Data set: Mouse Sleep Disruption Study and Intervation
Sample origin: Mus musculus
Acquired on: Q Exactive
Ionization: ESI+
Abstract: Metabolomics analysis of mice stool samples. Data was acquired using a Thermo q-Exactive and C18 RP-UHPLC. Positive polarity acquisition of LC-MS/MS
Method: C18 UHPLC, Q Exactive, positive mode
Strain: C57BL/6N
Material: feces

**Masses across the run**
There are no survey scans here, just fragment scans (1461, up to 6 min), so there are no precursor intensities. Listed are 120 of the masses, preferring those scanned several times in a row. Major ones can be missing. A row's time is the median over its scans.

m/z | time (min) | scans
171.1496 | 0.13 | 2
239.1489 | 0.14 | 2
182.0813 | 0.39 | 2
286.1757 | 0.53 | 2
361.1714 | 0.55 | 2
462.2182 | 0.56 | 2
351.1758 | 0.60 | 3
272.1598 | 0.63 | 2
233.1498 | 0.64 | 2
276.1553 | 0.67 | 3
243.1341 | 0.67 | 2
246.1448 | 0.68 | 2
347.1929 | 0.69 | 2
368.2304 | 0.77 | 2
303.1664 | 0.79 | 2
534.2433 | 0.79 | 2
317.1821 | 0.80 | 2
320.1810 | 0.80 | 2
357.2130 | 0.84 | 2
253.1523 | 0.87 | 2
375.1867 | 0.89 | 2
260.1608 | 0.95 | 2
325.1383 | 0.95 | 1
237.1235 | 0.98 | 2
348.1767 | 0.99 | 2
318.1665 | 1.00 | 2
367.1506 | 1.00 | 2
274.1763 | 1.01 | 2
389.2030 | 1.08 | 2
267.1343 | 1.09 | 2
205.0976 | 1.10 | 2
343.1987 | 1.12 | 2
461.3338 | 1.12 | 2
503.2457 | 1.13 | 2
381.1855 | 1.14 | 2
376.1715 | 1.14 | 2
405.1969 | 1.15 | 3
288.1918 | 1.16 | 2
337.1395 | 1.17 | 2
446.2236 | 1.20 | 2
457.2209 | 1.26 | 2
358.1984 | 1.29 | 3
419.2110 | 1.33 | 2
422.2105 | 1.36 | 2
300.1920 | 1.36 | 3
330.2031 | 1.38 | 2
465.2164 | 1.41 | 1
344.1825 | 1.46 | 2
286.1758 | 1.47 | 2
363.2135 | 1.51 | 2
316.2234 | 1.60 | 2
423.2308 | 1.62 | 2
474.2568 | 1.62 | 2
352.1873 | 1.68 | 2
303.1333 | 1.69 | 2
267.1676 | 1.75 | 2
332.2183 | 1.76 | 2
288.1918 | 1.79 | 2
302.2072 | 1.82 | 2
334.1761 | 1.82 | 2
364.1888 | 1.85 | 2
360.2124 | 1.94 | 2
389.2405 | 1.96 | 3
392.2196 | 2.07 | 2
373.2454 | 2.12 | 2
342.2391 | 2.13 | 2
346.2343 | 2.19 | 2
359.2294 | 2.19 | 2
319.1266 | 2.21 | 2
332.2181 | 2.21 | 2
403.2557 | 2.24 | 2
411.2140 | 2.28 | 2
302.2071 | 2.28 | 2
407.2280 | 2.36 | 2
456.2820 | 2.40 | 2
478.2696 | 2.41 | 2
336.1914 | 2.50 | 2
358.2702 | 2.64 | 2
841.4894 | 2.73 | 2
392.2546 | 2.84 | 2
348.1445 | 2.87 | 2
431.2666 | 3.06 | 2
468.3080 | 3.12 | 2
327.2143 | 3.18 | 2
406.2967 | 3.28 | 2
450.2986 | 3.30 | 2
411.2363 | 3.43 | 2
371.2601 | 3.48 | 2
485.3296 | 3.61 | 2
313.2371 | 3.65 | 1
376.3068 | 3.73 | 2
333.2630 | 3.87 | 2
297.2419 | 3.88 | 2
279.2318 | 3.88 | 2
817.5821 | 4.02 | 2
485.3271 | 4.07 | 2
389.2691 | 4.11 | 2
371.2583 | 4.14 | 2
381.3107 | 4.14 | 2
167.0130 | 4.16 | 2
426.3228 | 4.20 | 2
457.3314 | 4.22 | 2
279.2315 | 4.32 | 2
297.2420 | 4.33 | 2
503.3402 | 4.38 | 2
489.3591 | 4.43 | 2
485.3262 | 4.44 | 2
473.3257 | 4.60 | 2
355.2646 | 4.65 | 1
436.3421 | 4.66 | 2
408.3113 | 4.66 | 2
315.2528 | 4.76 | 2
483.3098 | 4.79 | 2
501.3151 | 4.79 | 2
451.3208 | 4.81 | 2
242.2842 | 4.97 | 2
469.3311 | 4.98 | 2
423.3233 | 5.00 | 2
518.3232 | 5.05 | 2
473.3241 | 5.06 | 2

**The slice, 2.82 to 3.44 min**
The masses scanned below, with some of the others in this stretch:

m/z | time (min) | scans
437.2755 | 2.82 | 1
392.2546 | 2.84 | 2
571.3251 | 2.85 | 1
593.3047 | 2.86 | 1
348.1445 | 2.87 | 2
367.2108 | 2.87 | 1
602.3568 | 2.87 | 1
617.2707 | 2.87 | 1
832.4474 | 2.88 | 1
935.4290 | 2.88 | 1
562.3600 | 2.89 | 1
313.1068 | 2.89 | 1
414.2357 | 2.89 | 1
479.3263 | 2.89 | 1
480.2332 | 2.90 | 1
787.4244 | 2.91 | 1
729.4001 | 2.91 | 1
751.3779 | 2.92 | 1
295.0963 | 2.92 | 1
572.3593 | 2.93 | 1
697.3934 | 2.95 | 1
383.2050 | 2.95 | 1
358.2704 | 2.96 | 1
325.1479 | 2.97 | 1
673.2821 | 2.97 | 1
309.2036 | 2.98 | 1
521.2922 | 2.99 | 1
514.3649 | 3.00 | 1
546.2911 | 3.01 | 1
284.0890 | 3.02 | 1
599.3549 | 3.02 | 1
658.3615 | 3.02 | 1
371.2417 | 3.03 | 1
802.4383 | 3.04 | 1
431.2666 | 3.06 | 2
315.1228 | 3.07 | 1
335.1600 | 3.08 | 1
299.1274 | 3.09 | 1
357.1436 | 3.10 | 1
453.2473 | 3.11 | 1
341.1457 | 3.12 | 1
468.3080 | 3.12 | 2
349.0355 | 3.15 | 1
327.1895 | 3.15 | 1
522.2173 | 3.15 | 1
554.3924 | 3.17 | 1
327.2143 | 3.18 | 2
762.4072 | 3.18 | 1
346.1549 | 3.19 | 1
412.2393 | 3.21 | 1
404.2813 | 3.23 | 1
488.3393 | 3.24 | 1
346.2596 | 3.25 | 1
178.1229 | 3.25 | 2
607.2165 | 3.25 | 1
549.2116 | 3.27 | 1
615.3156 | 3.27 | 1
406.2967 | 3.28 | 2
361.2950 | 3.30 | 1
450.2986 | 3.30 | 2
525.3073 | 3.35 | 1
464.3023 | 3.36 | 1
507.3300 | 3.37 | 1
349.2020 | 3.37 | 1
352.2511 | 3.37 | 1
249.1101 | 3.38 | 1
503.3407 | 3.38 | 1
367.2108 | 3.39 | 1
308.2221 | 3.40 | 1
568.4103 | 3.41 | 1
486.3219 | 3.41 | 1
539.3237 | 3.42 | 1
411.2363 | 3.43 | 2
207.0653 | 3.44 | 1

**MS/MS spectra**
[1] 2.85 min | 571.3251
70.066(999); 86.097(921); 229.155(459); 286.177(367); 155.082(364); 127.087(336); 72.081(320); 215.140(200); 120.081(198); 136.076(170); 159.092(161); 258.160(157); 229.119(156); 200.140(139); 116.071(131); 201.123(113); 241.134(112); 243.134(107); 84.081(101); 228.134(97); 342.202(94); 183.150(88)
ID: Small ions: 159.092 C10H11N2+, 116.071 C5H10NO2+, 86.097 C5H12N+, 84.081 C5H10N+, 72.081 C4H10N+, 70.066 C4H8N+. Often a marker: 159.092 (tryptophan immonium), 86.097 (leucine or isoleucine immonium), 70.066 (proline immonium); isomers are possible.

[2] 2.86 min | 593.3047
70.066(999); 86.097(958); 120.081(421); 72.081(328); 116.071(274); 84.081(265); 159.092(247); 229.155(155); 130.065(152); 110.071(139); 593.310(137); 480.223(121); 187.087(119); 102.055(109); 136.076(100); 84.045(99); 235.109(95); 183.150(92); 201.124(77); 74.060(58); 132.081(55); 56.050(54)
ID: Small ions: 132.081 C9H10N+, 130.065 C9H8N+, 116.071 C5H10NO2+, 102.055 C4H8NO2+, 86.097 C5H12N+, 84.081 C5H10N+, 84.045 C4H6NO+, 74.060 C3H8NO+, 72.081 C4H10N+, 70.066 C4H8N+, 56.050 C3H6N+. Often a marker: 130.065 (indole methylene), 86.097 (leucine or isoleucine immonium), 84.081 (lysine or pipecolate immonium); isomers are possible.

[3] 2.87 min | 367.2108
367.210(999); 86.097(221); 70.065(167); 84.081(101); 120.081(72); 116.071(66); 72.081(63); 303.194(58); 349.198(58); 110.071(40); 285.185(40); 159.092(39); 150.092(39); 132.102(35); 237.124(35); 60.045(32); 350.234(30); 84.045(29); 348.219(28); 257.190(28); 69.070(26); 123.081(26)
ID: Precursor loses CH2O2 + H2O to 303.194. Small ions: 159.092 C10H11N2+, 116.071 C5H10NO2+, 86.097 C5H12N+, 84.081 C5H10N+, 84.045 C4H6NO+, 72.081 C4H10N+, 70.065 C4H8N+, 69.070 C5H9+, 60.045 C2H6NO+. Often a marker: 159.092 (tryptophan immonium), 86.097 (leucine or isoleucine immonium), 84.081 (lysine or pipecolate immonium); isomers are possible.

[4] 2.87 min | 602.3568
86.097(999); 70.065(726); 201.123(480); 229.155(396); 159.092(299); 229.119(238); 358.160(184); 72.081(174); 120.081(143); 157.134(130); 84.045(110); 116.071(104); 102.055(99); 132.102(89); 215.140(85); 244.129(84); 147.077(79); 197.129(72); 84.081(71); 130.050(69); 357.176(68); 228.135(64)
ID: Best ion formula, uncertain: C31H48N5O7+. A better scan would help confirm this.
Peak formulas, by exact mass:
- 70.065 = C4H8N+
- 72.081 = C4H10N+
- 84.045 = C4H6NO+
- 84.081 = C5H10N+
- 86.097 = C5H12N+
- 102.055 = C4H8NO2+
- 116.071 = C5H10NO2+
- 130.050 = C5H8NO3+
- 132.102 = C6H14NO2+
- 147.077 = C5H11N2O3+
- 157.134 = C8H17N2O+
- 159.092 = C10H11N2+
- 197.129 = C10H17N2O2+
- 201.123 = C9H17N2O3+
- 215.140 = C10H19N2O3+
- 228.135 = C10H18N3O3+
- 229.119 = C10H17N2O4+
- 229.155 = C11H21N2O3+
- 244.129 = C10H18N3O4+
- 357.176 = C15H25N4O6+
- 358.160 = C15H24N3O7+

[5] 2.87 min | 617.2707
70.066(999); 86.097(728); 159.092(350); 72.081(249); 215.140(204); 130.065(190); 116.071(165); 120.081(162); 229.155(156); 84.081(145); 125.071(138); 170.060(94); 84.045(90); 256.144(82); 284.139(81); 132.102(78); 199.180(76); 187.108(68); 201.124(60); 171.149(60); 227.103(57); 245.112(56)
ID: Best ion formula, uncertain: C32H37N6O7+. A better scan would help confirm this.
Peak formulas, by exact mass:
- 70.066 = C4H8N+
- 72.081 = C4H10N+
- 84.045 = C4H6NO+
- 84.081 = C5H10N+
- 86.097 = C5H12N+
- 116.071 = C5H10NO2+
- 125.071 = C6H9N2O+
- 130.065 = C9H8N+
- 132.102 = C6H14NO2+
- 159.092 = C10H11N2+
- 170.060 = C11H8NO+
- 171.149 = C9H19N2O+
- 187.108 = C8H15N2O3+
- 199.180 = C11H23N2O+
- 201.124 = C9H17N2O3+
- 215.140 = C10H19N2O3+
- 229.155 = C11H21N2O3+
- 256.144 = C15H18N3O+
- 284.139 = C16H18N3O2+

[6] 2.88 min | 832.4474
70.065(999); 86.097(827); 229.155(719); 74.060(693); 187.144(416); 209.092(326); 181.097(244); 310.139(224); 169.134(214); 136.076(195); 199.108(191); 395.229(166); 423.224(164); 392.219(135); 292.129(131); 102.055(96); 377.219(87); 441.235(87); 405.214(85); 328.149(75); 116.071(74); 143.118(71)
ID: Small ions: 116.071 C5H10NO2+, 102.055 C4H8NO2+, 86.097 C5H12N+, 74.060 C3H8NO+, 70.065 C4H8N+. Often a marker: 86.097 (leucine or isoleucine immonium), 70.065 (proline immonium); isomers are possible.

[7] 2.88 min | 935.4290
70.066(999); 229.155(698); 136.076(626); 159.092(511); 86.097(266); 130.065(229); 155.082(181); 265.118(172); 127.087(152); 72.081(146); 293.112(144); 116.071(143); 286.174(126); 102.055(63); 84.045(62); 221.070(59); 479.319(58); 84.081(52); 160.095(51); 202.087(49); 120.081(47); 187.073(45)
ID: C44H59N10O13+; most likely C44H58N10O13 as [M+H]+. No structure assigned.
Peak formulas, by exact mass:
- 70.066 = C4H8N+
- 72.081 = C4H10N+
- 84.045 = C4H6NO+
- 84.081 = C5H10N+
- 86.097 = C5H12N+
- 102.055 = C4H8NO2+
- 116.071 = C5H10NO2+
- 127.087 = C6H11N2O+
- 130.065 = C9H8N+
- 136.076 = C8H10NO+
- 155.082 = C7H11N2O2+
- 159.092 = C10H11N2+
- 202.087 = C12H12NO2+
- 221.070 = C14H9N2O+
- 229.155 = C11H21N2O3+
- 265.118 = C13H17N2O4+

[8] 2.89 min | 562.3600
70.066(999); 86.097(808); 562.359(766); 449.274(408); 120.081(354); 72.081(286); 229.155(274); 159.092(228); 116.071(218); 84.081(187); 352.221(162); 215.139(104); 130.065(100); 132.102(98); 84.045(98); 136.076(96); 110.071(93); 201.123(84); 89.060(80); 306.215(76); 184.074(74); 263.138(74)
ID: Small ions: 159.092 C10H11N2+, 130.065 C9H8N+, 116.071 C5H10NO2+, 89.060 C4H9O2+, 86.097 C5H12N+, 84.081 C5H10N+, 84.045 C4H6NO+, 72.081 C4H10N+, 70.066 C4H8N+. Often a marker: 159.092 (tryptophan immonium), 84.081 (lysine or pipecolate immonium), 70.066 (proline immonium); isomers are possible.

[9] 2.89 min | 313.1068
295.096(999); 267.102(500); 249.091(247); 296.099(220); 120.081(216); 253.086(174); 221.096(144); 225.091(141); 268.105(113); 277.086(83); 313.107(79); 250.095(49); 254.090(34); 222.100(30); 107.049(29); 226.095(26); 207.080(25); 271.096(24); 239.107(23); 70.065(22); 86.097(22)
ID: Precursor loses H2O to 295.096, CH2O2 to 267.102, C2H4O2 to 253.086, CH2O2 + H2O to 249.091. Candidate ion formulas, none certain: C10H21N2O7S+, score 0.18. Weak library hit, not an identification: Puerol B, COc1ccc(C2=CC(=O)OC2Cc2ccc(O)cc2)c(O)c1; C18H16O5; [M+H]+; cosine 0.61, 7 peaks.

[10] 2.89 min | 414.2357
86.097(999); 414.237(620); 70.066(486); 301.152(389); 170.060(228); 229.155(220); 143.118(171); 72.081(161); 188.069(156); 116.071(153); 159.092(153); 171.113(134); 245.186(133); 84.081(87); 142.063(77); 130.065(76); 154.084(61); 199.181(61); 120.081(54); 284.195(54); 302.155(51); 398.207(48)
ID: Small ions: 159.092 C10H11N2+, 130.065 C9H8N+, 116.071 C5H10NO2+, 86.097 C5H12N+, 84.081 C5H10N+, 72.081 C4H10N+, 70.066 C4H8N+. Often a marker: 159.092 (tryptophan immonium), 86.097 (leucine or isoleucine immonium), 70.066 (proline immonium); isomers are possible.

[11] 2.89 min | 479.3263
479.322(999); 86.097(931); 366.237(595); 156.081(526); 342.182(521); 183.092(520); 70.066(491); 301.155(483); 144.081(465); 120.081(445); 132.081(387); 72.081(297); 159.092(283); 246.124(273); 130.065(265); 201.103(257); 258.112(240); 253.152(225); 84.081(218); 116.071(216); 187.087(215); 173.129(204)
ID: Small ions: 159.092 C10H11N2+, 156.081 C11H10N+, 144.081 C10H10N+, 132.081 C9H10N+, 130.065 C9H8N+, 116.071 C5H10NO2+, 86.097 C5H12N+, 84.081 C5H10N+, 72.081 C4H10N+, 70.066 C4H8N+. Often a marker: 159.092 (tryptophan immonium), 130.065 (indole methylene), 84.081 (lysine or pipecolate immonium); isomers are possible. Candidate ion formulas, none certain: C30H43N2O3+, score 0.15.

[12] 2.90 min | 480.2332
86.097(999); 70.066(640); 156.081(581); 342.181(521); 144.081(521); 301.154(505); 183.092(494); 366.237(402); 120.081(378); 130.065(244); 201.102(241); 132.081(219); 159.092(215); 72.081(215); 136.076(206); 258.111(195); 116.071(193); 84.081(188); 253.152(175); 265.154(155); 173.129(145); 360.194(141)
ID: Best ion formula, uncertain: C23H34N3O8+. A better scan would help confirm this.
Peak formulas, by exact mass:
- 70.066 = C4H8N+
- 72.081 = C4H10N+
- 84.081 = C5H10N+
- 86.097 = C5H12N+
- 116.071 = C5H10NO2+
- 130.065 = C9H8N+
- 132.081 = C9H10N+
- 136.076 = C8H10NO+
- 144.081 = C10H10N+
- 156.081 = C11H10N+
- 159.092 = C10H11N2+
- 173.129 = C8H17N2O2+
- 183.092 = C12H11N2+
- 201.102 = C12H13N2O+
- 258.111 = C15H16NO3+
- 265.154 = C14H21N2O3+
- 301.154 = C17H21N2O3+ loss of C6H13NO5
- 342.181 = C19H24N3O3+ loss of C4H10O5
- 366.237 = C19H32N3O4+ loss of C4H2O4

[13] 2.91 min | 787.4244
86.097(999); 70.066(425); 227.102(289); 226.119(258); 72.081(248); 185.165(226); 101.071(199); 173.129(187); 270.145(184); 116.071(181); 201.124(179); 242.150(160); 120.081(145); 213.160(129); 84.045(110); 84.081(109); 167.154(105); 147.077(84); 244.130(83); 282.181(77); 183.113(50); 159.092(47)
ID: Small ions: 167.154 C10H19N2+, 116.071 C5H10NO2+, 101.071 C4H9N2O+, 86.097 C5H12N+, 84.081 C5H10N+, 84.045 C4H6NO+, 72.081 C4H10N+, 70.066 C4H8N+. Often a marker: 86.097 (leucine or isoleucine immonium), 70.066 (proline immonium); isomers are possible.

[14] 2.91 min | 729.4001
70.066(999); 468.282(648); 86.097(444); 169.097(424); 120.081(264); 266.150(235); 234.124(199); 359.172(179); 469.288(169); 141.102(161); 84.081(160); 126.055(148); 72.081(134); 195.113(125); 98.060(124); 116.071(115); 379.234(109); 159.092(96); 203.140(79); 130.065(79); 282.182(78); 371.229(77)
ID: C35H53N8O9+; most likely C35H52N8O9 as [M+H]+. No structure assigned. Likely class: Polypeptides.
Chance of each structure for C35H52N8O9 [M+H]+:
- CC(C)CC(NC(=O)C(C)NC(=O)C1CCCN1C(=O)C1CCCN1C(=O)C(Cc1ccccc1)NC(=O)C(N)CC(N)=O)C(=O)NC(C)C(=O)O (in silico) (19%)
- none of these (81%)
Peak formulas, by exact mass:
- 70.066 = C4H8N+
- 72.081 = C4H10N+
- 84.081 = C5H10N+
- 86.097 = C5H12N+
- 98.060 = C5H8NO+
- 116.071 = C5H10NO2+
- 126.055 = C6H8NO2+
- 130.065 = C9H8N+
- 141.102 = C7H13N2O+
- 159.092 = C10H11N2+
- 169.097 = C8H13N2O2+
- 195.113 = C10H15N2O2+
- 203.140 = C9H19N2O3+
- 234.124 = C12H16N3O2+
- 266.150 = C13H20N3O3+
- 282.182 = C14H24N3O3+
- 468.282 = C22H38N5O6+

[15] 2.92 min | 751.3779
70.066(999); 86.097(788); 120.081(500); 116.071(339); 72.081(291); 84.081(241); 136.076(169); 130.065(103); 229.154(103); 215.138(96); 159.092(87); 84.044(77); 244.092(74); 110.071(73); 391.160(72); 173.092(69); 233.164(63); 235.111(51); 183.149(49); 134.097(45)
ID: Elutes with scan 14, and the two masses fit one molecule, C35H52N8O9, as [M+H]+ there and [M+Na]+ here. The ion is then C35H52N8NaO9+.
Peak formulas, by exact mass:
- 70.066 = C4H8N+
- 72.081 = C4H10N+
- 84.044 = C4H6NO+
- 84.081 = C5H10N+
- 86.097 = C5H12N+
- 110.071 = C5H8N3+
- 116.071 = C5H10NO2+
- 130.065 = C9H8N+
- 134.097 = C9H12N+
- 136.076 = C8H10NO+
- 159.092 = C10H11N2+
- 173.092 = C7H13N2O3+
- 183.149 = C10H19N2O+
- 229.154 = C11H21N2O3+

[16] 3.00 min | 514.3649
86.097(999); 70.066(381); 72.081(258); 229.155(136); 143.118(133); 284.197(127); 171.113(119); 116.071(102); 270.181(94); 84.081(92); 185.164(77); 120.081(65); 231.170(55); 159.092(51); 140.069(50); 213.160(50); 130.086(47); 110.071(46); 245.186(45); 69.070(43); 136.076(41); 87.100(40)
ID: C25H48N5O6+; most likely C25H47N5O6 as [M+H]+. No structure assigned.
Peak formulas, by exact mass:
- 69.070 = C5H9+
- 70.066 = C4H8N+
- 72.081 = C4H10N+
- 84.081 = C5H10N+
- 86.097 = C5H12N+
- 110.071 = C5H8N3+
- 116.071 = C5H10NO2+
- 130.086 = C6H12NO2+
- 136.076 = C8H10NO+
- 143.118 = C7H15N2O+
- 159.092 = C10H11N2+
- 171.113 = C8H15N2O2+
- 185.164 = C10H21N2O+
- 213.160 = C11H21N2O2+
- 229.155 = C11H21N2O3+
- 231.170 = C11H23N2O3+
- 245.186 = C12H25N2O3+
- 270.181 = C13H24N3O3+
- 284.197 = C14H26N3O3+

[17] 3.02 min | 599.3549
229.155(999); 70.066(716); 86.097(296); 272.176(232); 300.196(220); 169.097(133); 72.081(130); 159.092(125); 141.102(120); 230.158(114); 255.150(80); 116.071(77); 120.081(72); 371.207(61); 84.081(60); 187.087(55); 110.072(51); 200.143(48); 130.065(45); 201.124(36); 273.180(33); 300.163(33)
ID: C31H47N6O6+; most likely C31H46N6O6 as [M+H]+. No structure assigned. Likely class: Polypeptides.
Peak formulas, by exact mass:
- 70.066 = C4H8N+
- 72.081 = C4H10N+
- 84.081 = C5H10N+
- 86.097 = C5H12N+
- 110.072 = C5H8N3+
- 116.071 = C5H10NO2+
- 130.065 = C9H8N+
- 141.102 = C7H13N2O+
- 159.092 = C10H11N2+
- 169.097 = C8H13N2O2+
- 187.087 = C11H11N2O+
- 200.143 = C14H18N+
- 229.155 = C11H21N2O3+
- 255.150 = C16H19N2O+
- 272.176 = C16H22N3O+
- 300.196 = C19H26NO2+

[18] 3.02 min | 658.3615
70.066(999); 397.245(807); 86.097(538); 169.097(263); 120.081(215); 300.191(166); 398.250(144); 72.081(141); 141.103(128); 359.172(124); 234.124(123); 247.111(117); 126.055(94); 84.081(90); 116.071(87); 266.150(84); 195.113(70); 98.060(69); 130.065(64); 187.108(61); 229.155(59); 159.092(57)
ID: Small ions: 130.065 C9H8N+, 116.071 C5H10NO2+, 86.097 C5H12N+, 84.081 C5H10N+, 72.081 C4H10N+, 70.066 C4H8N+. Often a marker: 86.097 (leucine or isoleucine immonium), 70.066 (proline immonium); isomers are possible.

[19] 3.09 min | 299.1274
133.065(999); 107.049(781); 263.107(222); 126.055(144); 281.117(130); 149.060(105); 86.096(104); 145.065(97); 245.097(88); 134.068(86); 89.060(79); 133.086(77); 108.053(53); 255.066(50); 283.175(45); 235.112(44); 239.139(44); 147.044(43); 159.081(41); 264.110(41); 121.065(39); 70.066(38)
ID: Precursor loses H2O to 281.117, 2 H2O to 263.107. Small ions: 89.060 C4H9O2+, 86.096 C5H12N+.

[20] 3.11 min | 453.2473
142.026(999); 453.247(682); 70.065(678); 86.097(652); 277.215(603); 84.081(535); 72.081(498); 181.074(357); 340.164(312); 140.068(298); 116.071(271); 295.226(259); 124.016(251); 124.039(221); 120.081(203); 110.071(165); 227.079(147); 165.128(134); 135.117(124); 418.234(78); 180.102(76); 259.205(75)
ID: C23H34N4NaO4+; most likely C23H34N4O4 as [M+Na]+. No structure assigned. Another ion of the same compound would help confirm this.
Peak formulas, by exact mass:
- 70.065 = C4H8N+
- 72.081 = C4H10N+
- 84.081 = C5H10N+
- 86.097 = C5H12N+
- 110.071 = C5H8N3+
- 116.071 = C5H10NO2+
- 124.039 = C6H6NO2+
- 135.117 = C10H15+
- 140.068 = C5H11NNaO2+
- 142.026 = C7H5NNaO+
- 165.128 = C11H17O+
- 180.102 = C10H14NO2+
- 181.074 = C10H10N2Na+
- 453.247 = C23H34N4NaO4+ (precursor)

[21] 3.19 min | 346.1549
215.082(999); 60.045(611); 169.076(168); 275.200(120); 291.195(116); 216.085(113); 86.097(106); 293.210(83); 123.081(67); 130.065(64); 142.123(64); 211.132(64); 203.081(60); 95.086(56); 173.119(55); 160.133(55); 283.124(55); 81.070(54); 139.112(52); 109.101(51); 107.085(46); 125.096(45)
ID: C21H20N3O2+; most likely C21H19N3O2 as [M+H]+. No structure assigned.
Chance of each structure for C21H19N3O2 [M+H]+:
- O=C(O)C1Cc2c([nH]c3ccccc23)C(Cc2c[nH]c3ccccc23)N1 (48%)
- O=C(O)C1Cc2c([nH]c3ccccc23)C(Cc2cc3ccccc3[nH]2)N1 (7%)
- O=C1NC(Cc2c[nH]c3ccccc23)C(=O)N2Cc3ccccc3CC12 (3%)
- none of these (42%)
Peak formulas, by exact mass:
- 60.045 = C2H6NO+
- 81.070 = C6H9+
- 86.097 = C5H12N+
- 95.086 = C7H11+
- 107.085 = C8H11+
- 109.101 = C8H13+
- 123.081 = C8H11O+
- 125.096 = C8H13O+
- 130.065 = C9H8N+
- 169.076 = C11H9N2+ loss of C10H11NO2
- 203.081 = C11H11N2O2+ loss of C10H9N
- 215.082 = C12H11N2O2+ loss of C9H9N
- 283.124 = C20H15N2+ loss of CH5NO2

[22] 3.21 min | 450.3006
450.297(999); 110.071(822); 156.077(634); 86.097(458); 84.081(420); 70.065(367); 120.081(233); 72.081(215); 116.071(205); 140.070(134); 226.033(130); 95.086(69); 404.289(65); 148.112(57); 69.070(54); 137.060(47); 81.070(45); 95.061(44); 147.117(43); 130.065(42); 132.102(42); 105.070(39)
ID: Small ions: 148.112 C10H14N+, 147.117 C11H15+, 130.065 C9H8N+, 116.071 C5H10NO2+, 95.086 C7H11+, 95.061 C5H7N2+, 86.097 C5H12N+, 84.081 C5H10N+, 81.070 C6H9+, 72.081 C4H10N+, 70.065 C4H8N+, 69.070 C5H9+. Often a marker: 86.097 (leucine or isoleucine immonium), 84.081 (lysine or pipecolate immonium), 70.065 (proline immonium); isomers are possible.

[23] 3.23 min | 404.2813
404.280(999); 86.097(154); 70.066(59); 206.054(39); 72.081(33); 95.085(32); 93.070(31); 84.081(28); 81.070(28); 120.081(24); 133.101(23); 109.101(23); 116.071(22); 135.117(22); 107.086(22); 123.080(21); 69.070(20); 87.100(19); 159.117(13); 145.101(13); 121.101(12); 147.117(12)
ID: Small ions: 159.117 C12H15+, 147.117 C11H15+, 145.101 C11H13+, 135.117 C10H15+, 133.101 C10H13+, 121.101 C9H13+, 116.071 C5H10NO2+, 109.101 C8H13+, 107.086 C8H11+, 95.085 C7H11+, 93.070 C7H9+, 86.097 C5H12N+, 84.081 C5H10N+, 81.070 C6H9+, 72.081 C4H10N+, 70.066 C4H8N+, 69.070 C5H9+. Often a marker: 86.097 (leucine or isoleucine immonium), 84.081 (lysine or pipecolate immonium), 70.066 (proline immonium); isomers are possible. Candidate ion formulas, none certain: C24H38NO4+, score 0.45.

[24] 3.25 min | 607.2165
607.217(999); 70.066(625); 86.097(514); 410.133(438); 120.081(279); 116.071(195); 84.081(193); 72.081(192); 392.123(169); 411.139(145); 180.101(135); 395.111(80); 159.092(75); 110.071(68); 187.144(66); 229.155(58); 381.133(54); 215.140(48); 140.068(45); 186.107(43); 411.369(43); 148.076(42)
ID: Small ions: 159.092 C10H11N2+, 116.071 C5H10NO2+, 86.097 C5H12N+, 84.081 C5H10N+, 72.081 C4H10N+, 70.066 C4H8N+. Often a marker: 86.097 (leucine or isoleucine immonium), 84.081 (lysine or pipecolate immonium), 70.066 (proline immonium); isomers are possible.

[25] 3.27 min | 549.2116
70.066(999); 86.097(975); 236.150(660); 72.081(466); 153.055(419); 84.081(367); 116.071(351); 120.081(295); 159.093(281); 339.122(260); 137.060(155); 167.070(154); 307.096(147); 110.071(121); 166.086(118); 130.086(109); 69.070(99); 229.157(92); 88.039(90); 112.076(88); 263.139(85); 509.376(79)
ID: Small ions: 116.071 C5H10NO2+, 88.039 C3H6NO2+, 86.097 C5H12N+, 84.081 C5H10N+, 72.081 C4H10N+, 70.066 C4H8N+, 69.070 C5H9+. Often a marker: 84.081 (lysine or pipecolate immonium), 70.066 (proline immonium); isomers are possible.

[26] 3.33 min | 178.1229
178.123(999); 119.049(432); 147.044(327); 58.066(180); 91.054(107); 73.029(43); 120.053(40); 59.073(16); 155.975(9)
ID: C11H16NO+; most likely C11H16NO as [M]+. No structure assigned.
Chance of each structure for C11H16NO [M]+:
- (2-formylphenyl)methyl-trimethylazanium, C[N+](C)(C)Cc1ccccc1C=O (16%)
- trimethyl(phenacyl)azanium, C[N+](C)(C)CC(=O)c1ccccc1 (16%)
- (3-formylphenyl)methyl-trimethylazanium, C[N+](C)(C)Cc1cccc(C=O)c1 (11%)
- none of these (57%)
Peak formulas, by exact mass:
- 58.066 = C3H8N+ loss of C8H8O
- 91.054 = C7H7+ loss of C4H9NO
- 119.049 = C8H7O+ loss of C3H9N
- 178.123 = C11H16NO+ (precursor)

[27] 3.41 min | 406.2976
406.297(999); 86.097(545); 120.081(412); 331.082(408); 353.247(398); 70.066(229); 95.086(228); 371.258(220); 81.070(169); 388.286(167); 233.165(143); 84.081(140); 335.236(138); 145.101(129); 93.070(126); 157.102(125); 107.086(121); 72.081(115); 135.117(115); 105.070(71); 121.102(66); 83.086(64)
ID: Best ion formula, uncertain: C24H40NO4+. Another ion of the same compound would help confirm this.
Peak formulas, by exact mass:
- 81.070 = C6H9+
- 83.086 = C6H11+
- 93.070 = C7H9+
- 95.086 = C7H11+
- 105.070 = C8H9+
- 107.086 = C8H11+
- 121.102 = C9H13+
- 135.117 = C10H15+
- 145.101 = C11H13+
- 157.102 = C12H13+
- 335.236 = C24H31O+
- 353.247 = C24H33O2+ loss of 2 H2O + NH3
- 371.258 = C24H35O3+ loss of H2O + NH3
- 388.286 = C24H38NO3+ loss of H2O
- 406.297 = C24H40NO4+ (precursor)

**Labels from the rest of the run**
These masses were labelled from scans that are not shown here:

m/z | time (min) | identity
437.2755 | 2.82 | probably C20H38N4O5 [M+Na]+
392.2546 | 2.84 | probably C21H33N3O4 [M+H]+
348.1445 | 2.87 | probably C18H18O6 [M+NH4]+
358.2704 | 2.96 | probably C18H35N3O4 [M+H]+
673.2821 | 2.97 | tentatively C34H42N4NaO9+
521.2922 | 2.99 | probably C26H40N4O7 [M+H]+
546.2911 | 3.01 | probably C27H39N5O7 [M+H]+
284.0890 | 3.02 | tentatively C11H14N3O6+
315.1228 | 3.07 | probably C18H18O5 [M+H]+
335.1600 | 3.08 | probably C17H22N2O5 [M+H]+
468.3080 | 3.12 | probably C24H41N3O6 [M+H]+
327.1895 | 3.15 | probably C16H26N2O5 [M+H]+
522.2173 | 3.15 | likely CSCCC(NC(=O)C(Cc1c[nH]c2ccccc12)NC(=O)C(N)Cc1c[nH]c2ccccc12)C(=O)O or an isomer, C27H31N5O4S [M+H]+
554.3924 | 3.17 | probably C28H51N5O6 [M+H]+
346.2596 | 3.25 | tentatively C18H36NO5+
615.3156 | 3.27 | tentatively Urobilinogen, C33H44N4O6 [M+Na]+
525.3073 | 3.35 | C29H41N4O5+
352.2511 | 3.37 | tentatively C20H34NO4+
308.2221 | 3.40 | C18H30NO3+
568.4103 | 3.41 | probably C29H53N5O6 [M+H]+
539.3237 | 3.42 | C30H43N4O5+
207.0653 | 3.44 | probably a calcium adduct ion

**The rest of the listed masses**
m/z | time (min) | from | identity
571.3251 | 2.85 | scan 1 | unknown
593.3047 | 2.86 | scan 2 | unknown
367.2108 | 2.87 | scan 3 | unknown
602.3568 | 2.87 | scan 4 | tentatively C31H48N5O7+
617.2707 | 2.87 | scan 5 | tentatively C32H37N6O7+
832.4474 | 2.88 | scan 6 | unknown
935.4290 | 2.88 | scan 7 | probably C44H58N10O13 [M+H]+
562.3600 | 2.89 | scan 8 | unknown
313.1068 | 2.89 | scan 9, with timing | probably [M+H-H2O]+ of the molecule that gives 348.1445 (C18H18O6)
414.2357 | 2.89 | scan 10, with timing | probably [M+Na]+ of the molecule that gives 392.2546 (C21H33N3O4)
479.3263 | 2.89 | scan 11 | unknown
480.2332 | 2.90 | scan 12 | tentatively C23H34N3O8+
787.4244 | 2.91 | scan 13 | unknown
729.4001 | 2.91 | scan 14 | probably C35H52N8O9 [M+H]+
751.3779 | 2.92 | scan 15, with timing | probably [M+Na]+ of the molecule that gives 729.4001 (C35H52N8O9)
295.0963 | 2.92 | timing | probably [M+H-2H2O]+ of the molecule that gives 348.1445 (C18H18O6)
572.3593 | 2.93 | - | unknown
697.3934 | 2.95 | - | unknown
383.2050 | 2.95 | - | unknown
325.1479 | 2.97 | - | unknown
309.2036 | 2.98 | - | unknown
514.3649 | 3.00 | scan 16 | probably C25H47N5O6 [M+H]+
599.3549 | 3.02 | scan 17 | probably C31H46N6O6 [M+H]+
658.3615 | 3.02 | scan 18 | unknown
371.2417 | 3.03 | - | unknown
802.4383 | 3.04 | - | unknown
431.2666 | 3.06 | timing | probably [M+H]+ of the molecule that gives 453.2473 (C23H34N4O4)
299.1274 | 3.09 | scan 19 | unknown
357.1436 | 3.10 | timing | probably [M+Na]+ of the molecule that gives 335.1600 (C17H22N2O5)
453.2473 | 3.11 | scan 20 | probably C23H34N4O4 [M+Na]+
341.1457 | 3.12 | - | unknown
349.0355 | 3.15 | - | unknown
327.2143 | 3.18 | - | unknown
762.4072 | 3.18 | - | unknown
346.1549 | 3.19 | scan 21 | probably C21H19N3O2 [M+H]+
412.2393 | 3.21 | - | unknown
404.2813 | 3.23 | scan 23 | unknown
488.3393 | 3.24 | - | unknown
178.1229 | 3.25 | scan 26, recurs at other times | probably C11H16NO [M]+ (perhaps background, or a peak's tail)
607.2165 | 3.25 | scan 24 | unknown
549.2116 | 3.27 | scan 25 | unknown
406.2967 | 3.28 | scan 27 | tentatively C24H40NO4+
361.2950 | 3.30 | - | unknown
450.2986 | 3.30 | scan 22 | unknown
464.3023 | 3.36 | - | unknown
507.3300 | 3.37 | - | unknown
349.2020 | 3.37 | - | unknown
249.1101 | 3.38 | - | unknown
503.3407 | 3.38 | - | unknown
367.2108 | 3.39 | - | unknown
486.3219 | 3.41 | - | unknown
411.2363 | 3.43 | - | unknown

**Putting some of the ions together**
- At 2.84 min, 2 masses probably come from one molecule, C21H33N3O4: 392.2546 [M+H]+ and 414.2357 [M+Na]+.
- At 2.87 min, 3 masses probably come from one molecule, C18H18O6: 348.1445 [M+NH4]+, 313.1068 [M+H-H2O]+ and 295.0963 [M+H-2H2O]+.
- At 2.91 min, 2 masses probably come from one molecule, C35H52N8O9: 729.4001 [M+H]+ and 751.3779 [M+Na]+.
- At 3.08 min, 2 masses probably come from one molecule, C17H22N2O5: 335.1600 [M+H]+ and 357.1436 [M+Na]+.
- At 3.11 min, 2 masses probably come from one molecule, C23H34N4O4: 453.2473 [M+Na]+ and 431.2666 [M+H]+.